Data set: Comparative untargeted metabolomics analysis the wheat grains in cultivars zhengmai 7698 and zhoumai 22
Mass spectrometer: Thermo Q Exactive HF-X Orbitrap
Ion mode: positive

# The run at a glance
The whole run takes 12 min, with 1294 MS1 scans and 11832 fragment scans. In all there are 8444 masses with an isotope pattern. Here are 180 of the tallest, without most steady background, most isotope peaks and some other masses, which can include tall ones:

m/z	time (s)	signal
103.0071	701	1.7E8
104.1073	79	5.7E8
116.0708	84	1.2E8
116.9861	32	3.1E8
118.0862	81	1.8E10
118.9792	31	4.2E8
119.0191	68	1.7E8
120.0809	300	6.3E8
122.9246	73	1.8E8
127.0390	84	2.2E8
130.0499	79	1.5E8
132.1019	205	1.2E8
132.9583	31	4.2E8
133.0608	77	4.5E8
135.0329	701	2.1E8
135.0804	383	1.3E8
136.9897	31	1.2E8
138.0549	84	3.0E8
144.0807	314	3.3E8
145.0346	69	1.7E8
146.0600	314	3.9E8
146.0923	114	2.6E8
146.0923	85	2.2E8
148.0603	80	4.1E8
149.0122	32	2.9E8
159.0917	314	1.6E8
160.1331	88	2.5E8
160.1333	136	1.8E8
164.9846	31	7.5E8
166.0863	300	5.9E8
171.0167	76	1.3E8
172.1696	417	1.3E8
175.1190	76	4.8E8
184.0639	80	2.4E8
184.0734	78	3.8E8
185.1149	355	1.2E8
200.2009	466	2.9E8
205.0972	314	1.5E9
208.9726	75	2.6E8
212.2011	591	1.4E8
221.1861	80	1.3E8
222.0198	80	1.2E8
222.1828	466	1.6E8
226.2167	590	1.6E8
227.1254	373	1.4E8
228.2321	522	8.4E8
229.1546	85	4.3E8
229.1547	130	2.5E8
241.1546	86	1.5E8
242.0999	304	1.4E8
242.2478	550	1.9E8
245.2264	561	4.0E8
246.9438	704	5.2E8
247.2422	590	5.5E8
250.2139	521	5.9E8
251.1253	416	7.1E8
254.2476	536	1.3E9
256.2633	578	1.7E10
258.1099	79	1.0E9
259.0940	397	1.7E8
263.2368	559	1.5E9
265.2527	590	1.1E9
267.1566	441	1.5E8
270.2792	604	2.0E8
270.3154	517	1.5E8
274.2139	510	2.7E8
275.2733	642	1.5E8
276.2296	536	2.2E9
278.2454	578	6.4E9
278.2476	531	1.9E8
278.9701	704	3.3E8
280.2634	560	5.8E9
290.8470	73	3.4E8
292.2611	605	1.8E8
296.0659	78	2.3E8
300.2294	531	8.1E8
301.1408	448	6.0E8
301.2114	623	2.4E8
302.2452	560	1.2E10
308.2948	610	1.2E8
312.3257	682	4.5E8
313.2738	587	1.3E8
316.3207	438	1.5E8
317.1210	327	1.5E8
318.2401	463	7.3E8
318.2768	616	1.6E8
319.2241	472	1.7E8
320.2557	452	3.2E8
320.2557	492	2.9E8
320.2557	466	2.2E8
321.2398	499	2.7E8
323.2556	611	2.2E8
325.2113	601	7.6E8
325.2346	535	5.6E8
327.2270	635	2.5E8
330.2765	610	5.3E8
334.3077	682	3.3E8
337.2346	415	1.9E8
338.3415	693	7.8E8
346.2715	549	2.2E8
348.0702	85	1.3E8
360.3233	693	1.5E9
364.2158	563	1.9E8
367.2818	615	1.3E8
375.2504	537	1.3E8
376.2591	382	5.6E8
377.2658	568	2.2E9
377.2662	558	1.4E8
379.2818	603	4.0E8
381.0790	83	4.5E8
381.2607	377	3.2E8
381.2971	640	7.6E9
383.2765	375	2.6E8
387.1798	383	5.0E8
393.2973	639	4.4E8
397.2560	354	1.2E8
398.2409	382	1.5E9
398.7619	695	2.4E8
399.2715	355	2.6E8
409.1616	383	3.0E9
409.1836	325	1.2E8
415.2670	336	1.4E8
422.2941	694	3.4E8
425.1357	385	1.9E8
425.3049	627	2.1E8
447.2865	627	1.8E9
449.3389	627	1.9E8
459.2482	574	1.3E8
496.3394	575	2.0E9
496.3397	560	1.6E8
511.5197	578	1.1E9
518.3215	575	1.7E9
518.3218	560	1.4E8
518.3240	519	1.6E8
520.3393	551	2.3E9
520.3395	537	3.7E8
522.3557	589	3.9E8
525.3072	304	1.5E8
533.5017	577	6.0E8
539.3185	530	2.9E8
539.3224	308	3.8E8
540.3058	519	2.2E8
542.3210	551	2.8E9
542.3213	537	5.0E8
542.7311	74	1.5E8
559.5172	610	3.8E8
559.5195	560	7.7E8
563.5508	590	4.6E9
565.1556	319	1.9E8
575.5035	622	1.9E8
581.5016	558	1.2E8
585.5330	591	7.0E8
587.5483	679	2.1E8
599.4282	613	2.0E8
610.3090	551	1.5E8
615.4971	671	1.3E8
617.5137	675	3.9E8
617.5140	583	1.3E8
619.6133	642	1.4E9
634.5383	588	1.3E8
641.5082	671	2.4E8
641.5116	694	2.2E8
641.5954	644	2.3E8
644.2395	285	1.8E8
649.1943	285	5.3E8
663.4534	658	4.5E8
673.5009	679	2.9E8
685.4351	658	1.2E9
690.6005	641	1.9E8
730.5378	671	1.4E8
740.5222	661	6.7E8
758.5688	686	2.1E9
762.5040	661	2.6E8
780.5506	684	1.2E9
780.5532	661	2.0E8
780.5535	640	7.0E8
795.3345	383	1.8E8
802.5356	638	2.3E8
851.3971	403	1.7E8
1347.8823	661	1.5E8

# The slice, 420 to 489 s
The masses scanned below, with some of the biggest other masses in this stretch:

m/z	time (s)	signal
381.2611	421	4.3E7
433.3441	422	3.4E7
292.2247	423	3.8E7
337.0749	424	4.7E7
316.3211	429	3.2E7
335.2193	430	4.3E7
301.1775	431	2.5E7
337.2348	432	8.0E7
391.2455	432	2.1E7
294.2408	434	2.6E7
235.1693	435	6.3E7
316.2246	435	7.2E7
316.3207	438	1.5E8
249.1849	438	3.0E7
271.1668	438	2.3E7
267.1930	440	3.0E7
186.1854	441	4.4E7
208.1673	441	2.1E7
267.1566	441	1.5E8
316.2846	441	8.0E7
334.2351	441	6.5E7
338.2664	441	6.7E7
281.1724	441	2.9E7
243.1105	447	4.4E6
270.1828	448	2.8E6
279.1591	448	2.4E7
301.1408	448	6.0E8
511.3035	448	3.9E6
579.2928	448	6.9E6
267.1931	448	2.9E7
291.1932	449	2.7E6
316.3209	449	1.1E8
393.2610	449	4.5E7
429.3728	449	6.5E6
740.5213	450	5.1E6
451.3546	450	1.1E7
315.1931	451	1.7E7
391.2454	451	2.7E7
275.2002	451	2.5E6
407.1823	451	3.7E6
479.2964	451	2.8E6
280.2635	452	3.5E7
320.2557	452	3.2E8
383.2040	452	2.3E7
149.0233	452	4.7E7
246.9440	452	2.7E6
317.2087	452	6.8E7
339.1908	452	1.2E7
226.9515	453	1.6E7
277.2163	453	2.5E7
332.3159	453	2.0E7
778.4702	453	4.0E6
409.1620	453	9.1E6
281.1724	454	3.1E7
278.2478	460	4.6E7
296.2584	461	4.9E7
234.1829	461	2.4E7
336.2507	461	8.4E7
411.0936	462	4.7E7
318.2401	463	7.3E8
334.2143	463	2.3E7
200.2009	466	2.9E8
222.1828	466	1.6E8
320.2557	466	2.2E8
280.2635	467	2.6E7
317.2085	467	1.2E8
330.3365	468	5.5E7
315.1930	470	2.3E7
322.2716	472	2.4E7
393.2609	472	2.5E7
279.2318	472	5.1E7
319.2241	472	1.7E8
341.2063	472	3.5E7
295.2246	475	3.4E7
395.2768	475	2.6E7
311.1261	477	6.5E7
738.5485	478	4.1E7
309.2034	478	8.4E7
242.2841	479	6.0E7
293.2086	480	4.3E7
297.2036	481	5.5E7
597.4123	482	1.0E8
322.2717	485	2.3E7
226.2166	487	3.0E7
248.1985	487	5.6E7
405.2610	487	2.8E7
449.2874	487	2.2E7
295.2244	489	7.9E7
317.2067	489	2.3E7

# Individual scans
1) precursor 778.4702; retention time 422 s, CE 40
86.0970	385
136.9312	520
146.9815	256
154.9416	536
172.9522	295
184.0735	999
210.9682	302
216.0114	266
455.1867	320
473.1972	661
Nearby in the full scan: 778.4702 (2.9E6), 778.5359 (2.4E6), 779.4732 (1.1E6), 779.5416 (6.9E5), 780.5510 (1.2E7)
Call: By mass alone: 86.0970 C5H12N+.

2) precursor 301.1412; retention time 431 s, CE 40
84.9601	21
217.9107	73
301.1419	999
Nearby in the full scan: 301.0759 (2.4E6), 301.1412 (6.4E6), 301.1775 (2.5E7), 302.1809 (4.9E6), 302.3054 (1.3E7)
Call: Tentative composition C16H22NaO4+. A better scan would help confirm this. The spectrum may be mixed.

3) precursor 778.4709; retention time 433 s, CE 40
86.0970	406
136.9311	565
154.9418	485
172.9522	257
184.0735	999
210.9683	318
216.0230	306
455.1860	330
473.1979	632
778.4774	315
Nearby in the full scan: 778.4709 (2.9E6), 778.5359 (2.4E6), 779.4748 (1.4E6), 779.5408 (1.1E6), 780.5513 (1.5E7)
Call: By mass alone: 86.0970 C5H12N+.

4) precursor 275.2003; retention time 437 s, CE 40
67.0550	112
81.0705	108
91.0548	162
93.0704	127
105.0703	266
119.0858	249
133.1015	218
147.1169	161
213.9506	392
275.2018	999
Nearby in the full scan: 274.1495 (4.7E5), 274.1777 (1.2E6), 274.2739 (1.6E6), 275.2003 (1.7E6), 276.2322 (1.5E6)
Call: Ion formula C18H27O2+; adduct and structure open. Class: Fatty Acyls.
Annotated peaks: m/z 67.0550 C5H7+; m/z 81.0705 C6H9+; m/z 91.0548 C7H7+; m/z 93.0704 C7H9+; m/z 105.0703 C8H9+; m/z 119.0858 C9H11+; m/z 133.1015 C10H13+; m/z 147.1169 C11H15+; m/z 275.2018 precursor

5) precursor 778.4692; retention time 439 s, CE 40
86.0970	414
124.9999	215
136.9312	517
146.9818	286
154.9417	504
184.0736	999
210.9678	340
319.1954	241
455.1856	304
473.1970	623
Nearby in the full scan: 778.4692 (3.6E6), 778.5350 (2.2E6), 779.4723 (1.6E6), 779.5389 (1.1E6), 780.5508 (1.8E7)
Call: By mass alone: 86.0970 C5H12N+.

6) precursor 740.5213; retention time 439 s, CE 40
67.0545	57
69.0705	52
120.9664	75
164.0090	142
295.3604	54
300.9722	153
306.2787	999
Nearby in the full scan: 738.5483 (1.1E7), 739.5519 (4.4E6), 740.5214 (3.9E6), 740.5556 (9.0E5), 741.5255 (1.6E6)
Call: [M+H]+ of C41H74NO8P; a weak lead is LNAPE 18:2/N-18:2, CCCCCC=CCC=CCCCCCCCC(=O)NCCOP(=O)(O)OCC(O)COC(=O)CCCCCCCC=CCC=CCCCCC or something close to it.
Annotated peaks: m/z 67.0545 C5H7+; m/z 69.0705 C5H9+; m/z 306.2787 C20H36NO+

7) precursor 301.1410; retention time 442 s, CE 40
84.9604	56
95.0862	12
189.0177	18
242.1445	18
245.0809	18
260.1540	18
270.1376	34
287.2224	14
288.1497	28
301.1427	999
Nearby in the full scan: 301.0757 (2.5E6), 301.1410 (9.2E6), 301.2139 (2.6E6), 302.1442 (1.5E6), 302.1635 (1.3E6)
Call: Tentative composition C16H22NaO4+. A better scan would help confirm this.

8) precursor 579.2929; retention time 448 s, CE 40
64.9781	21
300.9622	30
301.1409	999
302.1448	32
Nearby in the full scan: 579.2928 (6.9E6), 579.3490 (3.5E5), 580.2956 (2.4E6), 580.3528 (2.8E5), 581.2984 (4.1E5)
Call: This mass peaks at the same time as that of scan 2, and the two masses fit one molecule, C16H22O4, as [M+Na]+ there and [2M+Na]+ here. So this ion is probably C32H44NaO8+.
Annotated peaks: m/z 301.1409 C16H22NaO4+

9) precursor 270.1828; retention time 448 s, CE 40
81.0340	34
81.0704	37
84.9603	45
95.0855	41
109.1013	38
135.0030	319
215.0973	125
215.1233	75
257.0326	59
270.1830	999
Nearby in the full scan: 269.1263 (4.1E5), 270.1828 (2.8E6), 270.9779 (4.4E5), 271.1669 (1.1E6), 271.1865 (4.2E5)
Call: Ion formula C16H25NNaO+; adduct and structure open. Another ion of the same compound would help confirm this.

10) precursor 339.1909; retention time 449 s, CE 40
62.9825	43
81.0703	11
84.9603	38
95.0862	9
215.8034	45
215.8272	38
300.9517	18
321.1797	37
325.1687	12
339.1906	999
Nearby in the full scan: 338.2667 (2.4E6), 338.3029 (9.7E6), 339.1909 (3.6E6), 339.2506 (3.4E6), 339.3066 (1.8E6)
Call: By mass alone: 95.0862 C7H11+, 81.0703 C6H9+. The spectrum may be mixed.

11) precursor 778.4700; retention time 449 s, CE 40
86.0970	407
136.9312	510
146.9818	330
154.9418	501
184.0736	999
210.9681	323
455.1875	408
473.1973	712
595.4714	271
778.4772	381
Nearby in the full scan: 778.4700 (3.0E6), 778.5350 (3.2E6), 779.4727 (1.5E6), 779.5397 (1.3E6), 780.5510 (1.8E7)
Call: By mass alone: 86.0970 C5H12N+. The spectrum may be mixed.

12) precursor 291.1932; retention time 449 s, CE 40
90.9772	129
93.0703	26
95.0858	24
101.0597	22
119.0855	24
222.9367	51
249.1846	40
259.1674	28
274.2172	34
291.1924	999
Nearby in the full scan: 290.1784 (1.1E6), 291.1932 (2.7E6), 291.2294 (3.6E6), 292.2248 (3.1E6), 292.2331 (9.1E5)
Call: Tentative composition C16H28NaO3+. The spectrum may be mixed.

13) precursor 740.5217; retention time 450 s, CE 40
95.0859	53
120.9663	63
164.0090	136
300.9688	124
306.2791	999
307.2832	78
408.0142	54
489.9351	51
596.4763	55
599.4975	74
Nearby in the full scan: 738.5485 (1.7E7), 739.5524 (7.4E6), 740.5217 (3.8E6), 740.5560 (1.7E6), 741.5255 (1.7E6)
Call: [M+H]+ of C41H74NO8P; a weak lead is LNAPE 18:2/N-18:2, CCCCCC=CCC=CCCCCCCCC(=O)NCCOP(=O)(O)OCC(O)COC(=O)CCCCCCCC=CCC=CCCCCC or something close to it. Class: Glycerophospholipids.
Annotated peaks: m/z 95.0859 C7H11+; m/z 306.2791 C20H36NO+

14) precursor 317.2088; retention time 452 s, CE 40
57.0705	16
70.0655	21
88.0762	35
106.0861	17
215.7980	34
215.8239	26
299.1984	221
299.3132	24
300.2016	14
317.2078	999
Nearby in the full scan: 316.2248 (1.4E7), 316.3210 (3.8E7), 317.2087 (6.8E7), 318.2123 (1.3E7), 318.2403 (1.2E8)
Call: Neutral losses: H2O to 299.1984. By mass alone: 106.0861 C4H12NO2+, 88.0762 C4H10NO+, 70.0655 C4H8N+, 57.0705 C4H9+.

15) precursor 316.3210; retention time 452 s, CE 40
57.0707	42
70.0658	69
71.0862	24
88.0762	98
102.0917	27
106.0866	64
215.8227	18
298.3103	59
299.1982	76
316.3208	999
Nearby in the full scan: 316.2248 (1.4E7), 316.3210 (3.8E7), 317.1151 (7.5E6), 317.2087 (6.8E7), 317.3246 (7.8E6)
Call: Ion formula C19H42NO2+; adduct and structure open.
Annotated peaks: m/z 57.0707 C4H9+; m/z 71.0862 C5H11+; m/z 298.3103 C19H40NO+ loss of H2O; m/z 316.3208 precursor

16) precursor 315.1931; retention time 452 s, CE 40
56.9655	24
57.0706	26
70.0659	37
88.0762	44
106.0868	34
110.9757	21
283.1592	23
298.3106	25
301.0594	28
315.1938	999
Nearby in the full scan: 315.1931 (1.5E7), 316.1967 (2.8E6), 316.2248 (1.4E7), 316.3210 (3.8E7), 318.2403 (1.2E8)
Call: By mass alone: 106.0868 C4H12NO2+, 88.0762 C4H10NO+, 70.0659 C4H8N+, 57.0706 C4H9+.

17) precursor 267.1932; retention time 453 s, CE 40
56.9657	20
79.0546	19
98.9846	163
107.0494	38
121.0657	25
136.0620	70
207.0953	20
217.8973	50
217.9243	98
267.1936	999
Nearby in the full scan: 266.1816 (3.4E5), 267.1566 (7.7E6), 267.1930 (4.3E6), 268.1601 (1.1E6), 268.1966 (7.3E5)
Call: By mass alone: 136.0620 C5H6N5+. The spectrum may be mixed.

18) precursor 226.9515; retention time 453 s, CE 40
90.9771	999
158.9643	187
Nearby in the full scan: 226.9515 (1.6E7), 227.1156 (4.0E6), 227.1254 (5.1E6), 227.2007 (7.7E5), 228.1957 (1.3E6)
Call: Reads as salt cluster ion. A better scan would help confirm this.

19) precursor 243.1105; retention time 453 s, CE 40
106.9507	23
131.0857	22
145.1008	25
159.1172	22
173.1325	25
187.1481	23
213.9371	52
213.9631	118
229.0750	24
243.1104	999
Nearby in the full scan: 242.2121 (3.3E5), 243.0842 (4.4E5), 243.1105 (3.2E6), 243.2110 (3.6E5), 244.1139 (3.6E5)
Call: Ion formula C12H16N2NaO2+; adduct and structure open. Another ion of the same compound would help confirm this.

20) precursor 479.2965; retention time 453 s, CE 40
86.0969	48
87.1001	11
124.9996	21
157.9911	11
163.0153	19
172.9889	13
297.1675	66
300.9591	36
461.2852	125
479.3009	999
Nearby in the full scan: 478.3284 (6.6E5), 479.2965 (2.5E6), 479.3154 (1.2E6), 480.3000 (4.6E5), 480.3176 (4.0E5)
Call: By mass alone: 86.0969 C5H12N+.

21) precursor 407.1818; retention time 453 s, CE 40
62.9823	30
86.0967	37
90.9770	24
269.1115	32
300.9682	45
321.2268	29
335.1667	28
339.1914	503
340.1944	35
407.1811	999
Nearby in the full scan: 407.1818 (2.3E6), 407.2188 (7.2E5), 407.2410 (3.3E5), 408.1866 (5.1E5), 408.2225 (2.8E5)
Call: By mass alone: 86.0967 C5H12N+. Ranked ion formulas (unconfirmed): C20H27N2O7+ 0.21.

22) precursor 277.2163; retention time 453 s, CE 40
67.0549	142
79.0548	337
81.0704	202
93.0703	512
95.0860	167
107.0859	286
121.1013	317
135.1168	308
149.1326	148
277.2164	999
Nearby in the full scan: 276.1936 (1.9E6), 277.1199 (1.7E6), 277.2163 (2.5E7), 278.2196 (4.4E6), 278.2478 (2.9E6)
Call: Ion formula C18H29O2+; adduct and structure open.
Annotated peaks: m/z 67.0549 C5H7+; m/z 79.0548 C6H7+; m/z 81.0704 C6H9+; m/z 93.0703 C7H9+; m/z 95.0860 C7H11+; m/z 107.0859 C8H11+; m/z 121.1013 C9H13+; m/z 135.1168 C10H15+; m/z 149.1326 C11H17+; m/z 277.2164 precursor

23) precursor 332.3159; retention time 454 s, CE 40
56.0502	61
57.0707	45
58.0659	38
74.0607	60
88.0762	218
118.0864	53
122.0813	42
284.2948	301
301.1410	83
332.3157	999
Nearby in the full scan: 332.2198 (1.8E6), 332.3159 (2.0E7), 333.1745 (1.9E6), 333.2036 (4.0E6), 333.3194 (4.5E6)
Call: Ion formula C19H42NO3+; adduct and structure open. Class: Organonitrogen compounds.
Annotated peaks: m/z 56.0502 C3H6N+; m/z 57.0707 C4H9+; m/z 58.0659 C3H8N+; m/z 74.0607 C3H8NO+; m/z 88.0762 C4H10NO+; m/z 118.0864 C5H12NO2+; m/z 122.0813 C4H12NO3+; m/z 284.2948 C18H38NO+ loss of CH4O2; m/z 332.3157 precursor

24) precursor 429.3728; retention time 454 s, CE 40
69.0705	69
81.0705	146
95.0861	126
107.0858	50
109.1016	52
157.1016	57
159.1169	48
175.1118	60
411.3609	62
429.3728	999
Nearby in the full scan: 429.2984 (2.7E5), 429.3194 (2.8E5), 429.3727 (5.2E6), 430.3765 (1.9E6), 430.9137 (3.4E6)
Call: Ion formula C29H49O2+; adduct and structure open. Class: Steroids and steroid derivatives.
Annotated peaks: m/z 69.0705 C5H9+; m/z 81.0705 C6H9+; m/z 95.0861 C7H11+; m/z 107.0858 C8H11+; m/z 109.1016 C8H13+; m/z 157.1016 C12H13+; m/z 159.1169 C12H15+; m/z 175.1118 C12H15O+; m/z 429.3728 precursor

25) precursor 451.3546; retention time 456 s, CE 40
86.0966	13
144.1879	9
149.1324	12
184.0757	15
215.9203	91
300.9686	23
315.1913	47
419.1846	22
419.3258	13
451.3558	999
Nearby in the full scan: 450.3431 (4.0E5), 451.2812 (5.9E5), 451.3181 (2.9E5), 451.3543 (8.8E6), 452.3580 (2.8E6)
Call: By mass alone: 149.1324 C11H17+, 86.0966 C5H12N+.

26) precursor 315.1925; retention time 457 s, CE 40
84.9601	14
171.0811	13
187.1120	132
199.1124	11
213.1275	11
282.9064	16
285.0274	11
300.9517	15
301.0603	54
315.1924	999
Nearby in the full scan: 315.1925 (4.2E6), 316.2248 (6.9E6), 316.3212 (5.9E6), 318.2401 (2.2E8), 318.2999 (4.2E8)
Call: Tentative composition C18H28NaO3+. Another ion of the same compound would help confirm this.
Annotated peaks: m/z 171.0811 C12H11O+; m/z 187.1120 C13H15O+; m/z 213.1275 C15H17O+; m/z 315.1924 precursor

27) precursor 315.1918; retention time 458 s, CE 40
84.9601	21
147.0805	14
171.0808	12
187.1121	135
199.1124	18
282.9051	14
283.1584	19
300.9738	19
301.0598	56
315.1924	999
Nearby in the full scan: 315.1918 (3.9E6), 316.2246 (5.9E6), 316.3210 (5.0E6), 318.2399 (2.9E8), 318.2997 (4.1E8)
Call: No annotation.

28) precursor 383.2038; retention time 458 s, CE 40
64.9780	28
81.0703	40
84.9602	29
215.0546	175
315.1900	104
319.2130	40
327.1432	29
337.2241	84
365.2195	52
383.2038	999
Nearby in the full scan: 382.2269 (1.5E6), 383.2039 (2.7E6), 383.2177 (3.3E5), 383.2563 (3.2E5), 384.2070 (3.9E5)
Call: Tentative composition C18H32NaO7+. A better scan would help confirm this.

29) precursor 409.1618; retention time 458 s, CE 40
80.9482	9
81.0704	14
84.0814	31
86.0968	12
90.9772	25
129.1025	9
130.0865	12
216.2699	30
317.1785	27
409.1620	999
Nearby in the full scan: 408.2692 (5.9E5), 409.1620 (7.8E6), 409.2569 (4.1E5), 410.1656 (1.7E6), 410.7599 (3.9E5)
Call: By mass alone: 130.0865 C6H12NO2+, 129.1025 C6H13N2O+, 86.0968 C5H12N+, 84.0814 C5H10N+, 81.0704 C6H9+.

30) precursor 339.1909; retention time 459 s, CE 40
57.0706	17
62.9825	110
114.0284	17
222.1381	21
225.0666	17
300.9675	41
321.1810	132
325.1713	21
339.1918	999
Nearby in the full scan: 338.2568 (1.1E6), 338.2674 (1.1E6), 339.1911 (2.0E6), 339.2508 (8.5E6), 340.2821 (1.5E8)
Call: Neutral losses: H2O to 321.1810. By mass alone: 57.0706 C4H9+. The spectrum may be mixed.

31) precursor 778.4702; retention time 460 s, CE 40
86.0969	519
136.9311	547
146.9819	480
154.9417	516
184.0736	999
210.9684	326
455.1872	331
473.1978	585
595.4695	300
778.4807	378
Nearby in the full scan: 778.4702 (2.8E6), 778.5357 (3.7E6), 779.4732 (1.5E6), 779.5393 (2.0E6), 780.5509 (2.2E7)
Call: By mass alone: 86.0969 C5H12N+. The spectrum may be mixed.

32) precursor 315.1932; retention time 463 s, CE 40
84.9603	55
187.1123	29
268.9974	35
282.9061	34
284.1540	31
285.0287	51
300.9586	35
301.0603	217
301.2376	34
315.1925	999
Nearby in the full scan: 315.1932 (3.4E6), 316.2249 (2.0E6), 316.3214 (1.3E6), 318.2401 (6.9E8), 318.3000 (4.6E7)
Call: Unassigned.

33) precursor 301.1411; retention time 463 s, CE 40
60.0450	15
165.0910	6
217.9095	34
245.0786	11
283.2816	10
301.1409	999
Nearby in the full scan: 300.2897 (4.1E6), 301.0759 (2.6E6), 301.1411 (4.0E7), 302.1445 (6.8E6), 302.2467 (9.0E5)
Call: Tentative composition C16H22NaO4+.

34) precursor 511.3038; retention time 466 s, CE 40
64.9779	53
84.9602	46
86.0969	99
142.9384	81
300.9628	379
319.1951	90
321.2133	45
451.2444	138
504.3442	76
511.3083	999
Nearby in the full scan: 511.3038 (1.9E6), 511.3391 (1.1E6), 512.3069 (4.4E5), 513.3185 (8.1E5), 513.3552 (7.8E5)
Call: By mass alone: 86.0969 C5H12N+.

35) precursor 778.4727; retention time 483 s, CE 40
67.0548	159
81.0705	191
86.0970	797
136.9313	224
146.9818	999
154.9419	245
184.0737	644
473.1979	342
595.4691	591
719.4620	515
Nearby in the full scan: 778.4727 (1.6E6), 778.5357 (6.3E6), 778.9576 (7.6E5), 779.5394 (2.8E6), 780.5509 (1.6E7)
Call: By mass alone: 86.0970 C5H12N+, 81.0705 C6H9+, 67.0548 C5H7+. The spectrum may be mixed.

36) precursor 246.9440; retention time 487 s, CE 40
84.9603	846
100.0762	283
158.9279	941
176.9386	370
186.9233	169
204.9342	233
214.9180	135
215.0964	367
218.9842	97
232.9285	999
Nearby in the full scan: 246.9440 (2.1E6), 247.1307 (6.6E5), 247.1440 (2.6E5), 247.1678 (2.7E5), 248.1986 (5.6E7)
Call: Reads as inorganic or metal-containing ion.

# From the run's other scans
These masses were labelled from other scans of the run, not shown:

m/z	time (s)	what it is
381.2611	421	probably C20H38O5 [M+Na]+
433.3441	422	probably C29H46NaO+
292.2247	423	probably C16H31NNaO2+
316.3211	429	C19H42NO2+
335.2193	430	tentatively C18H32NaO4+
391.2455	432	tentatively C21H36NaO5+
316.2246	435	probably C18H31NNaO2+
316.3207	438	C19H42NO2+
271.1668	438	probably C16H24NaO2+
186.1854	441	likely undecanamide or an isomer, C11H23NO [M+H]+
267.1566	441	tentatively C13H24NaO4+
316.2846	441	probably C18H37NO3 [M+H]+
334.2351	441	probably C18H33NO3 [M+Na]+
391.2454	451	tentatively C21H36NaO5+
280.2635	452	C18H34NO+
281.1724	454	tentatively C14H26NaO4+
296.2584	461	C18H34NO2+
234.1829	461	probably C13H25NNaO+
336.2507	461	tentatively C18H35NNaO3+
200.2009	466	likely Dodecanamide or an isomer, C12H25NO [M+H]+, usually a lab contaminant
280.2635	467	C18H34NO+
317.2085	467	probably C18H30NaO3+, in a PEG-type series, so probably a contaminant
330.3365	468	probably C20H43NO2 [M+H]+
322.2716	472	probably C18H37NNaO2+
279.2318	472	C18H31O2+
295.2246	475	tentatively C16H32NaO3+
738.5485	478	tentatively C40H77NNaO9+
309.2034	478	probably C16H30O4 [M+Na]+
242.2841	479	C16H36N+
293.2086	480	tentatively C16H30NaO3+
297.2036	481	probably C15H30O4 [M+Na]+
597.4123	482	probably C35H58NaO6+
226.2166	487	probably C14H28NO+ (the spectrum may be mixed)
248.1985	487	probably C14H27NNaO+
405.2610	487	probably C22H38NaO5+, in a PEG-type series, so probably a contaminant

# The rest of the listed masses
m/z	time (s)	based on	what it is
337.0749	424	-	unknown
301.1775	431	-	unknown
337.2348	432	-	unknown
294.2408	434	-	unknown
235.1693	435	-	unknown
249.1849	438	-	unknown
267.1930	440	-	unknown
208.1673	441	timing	probably [M+Na]+ of the molecule that gives 186.1854 (likely undecanamide or an isomer)
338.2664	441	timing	probably [M+Na]+ of the molecule that gives 316.2846 (C18H37NO3)
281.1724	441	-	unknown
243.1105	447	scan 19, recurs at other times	probably C12H16N2NaO2+ (perhaps background, or a peak's tail)
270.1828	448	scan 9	probably C16H25NNaO+
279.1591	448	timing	probably [M+H]+ of the molecule that gives 301.1408 (tentatively C16H22O4)
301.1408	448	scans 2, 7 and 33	tentatively C16H22NaO4+ (the spectrum may be mixed), which with 279.1591 and 579.2928 fits [M+Na]+ of C16H22O4
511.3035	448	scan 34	unknown
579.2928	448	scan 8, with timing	probably [2M+Na]+ of the molecule that gives 301.1408 (tentatively C16H22O4)
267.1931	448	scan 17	unknown
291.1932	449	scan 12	tentatively C16H28NaO3+ (the spectrum may be mixed)
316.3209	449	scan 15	C19H42NO2+
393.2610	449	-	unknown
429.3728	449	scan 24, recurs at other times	C29H49O2+ (perhaps background, or a peak's tail)
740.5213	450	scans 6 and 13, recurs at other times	tentatively LNAPE 18:2/N-18:2 or an isomer, C41H74NO8P [M+H]+ (perhaps background, or a peak's tail)
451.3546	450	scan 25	unknown
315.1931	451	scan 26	tentatively C18H28NaO3+
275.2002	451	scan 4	C18H27O2+
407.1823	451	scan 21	unknown
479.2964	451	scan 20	unknown
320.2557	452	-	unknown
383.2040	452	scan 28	tentatively C18H32NaO7+
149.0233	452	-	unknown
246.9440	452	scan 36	probably an inorganic or metal-containing ion
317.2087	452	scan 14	unknown
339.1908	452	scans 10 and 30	unknown
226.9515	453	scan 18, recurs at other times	probably a salt cluster ion (perhaps background, or a peak's tail)
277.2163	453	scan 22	C18H29O2+
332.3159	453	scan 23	C19H42NO3+
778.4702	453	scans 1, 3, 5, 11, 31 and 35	unknown
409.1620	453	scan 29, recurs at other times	unknown (perhaps background, or a peak's tail)
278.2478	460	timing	probably [M+H-H2O]+ of the molecule that gives 296.2584 (C18H33NO2)
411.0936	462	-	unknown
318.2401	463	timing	probably [M+Na]+ of the molecule that gives 296.2584 (C18H33NO2)
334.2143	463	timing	probably [M+K]+ of the molecule that gives 296.2584 (C18H33NO2)
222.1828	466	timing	probably [M+Na]+ of the molecule that gives 200.2009 (likely Dodecanamide or an isomer), usually a lab contaminant
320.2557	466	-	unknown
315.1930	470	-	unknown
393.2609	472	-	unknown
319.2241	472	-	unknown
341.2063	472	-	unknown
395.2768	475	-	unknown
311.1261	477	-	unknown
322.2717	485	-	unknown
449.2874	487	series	probably a PEG-type polymer or detergent, in a series 44.026 Da apart in neutral mass
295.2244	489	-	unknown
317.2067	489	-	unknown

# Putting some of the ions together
- At 441 s, 2 masses probably come from one molecule, likely undecanamide or an isomer (C11H23NO): 186.1854 [M+H]+ and 208.1673 [M+Na]+.
- At 441 s, 2 masses probably come from one molecule, C18H37NO3: 316.2846 [M+H]+ and 338.2664 [M+Na]+.
- At 448 s, 3 masses probably come from one molecule, C16H22O4: 301.1408 [M+Na]+, 279.1591 [M+H]+ and 579.2928 [2M+Na]+.
- At 461 s, 4 masses probably come from one molecule, C18H33NO2: 296.2584 [M+H]+, 318.2401 [M+Na]+, 334.2143 [M+K]+ and 278.2478 [M+H-H2O]+.
- At 466 s, 2 masses probably come from one molecule, likely Dodecanamide or an isomer (C12H25NO), usually a lab contaminant: 200.2009 [M+H]+ and 222.1828 [M+Na]+.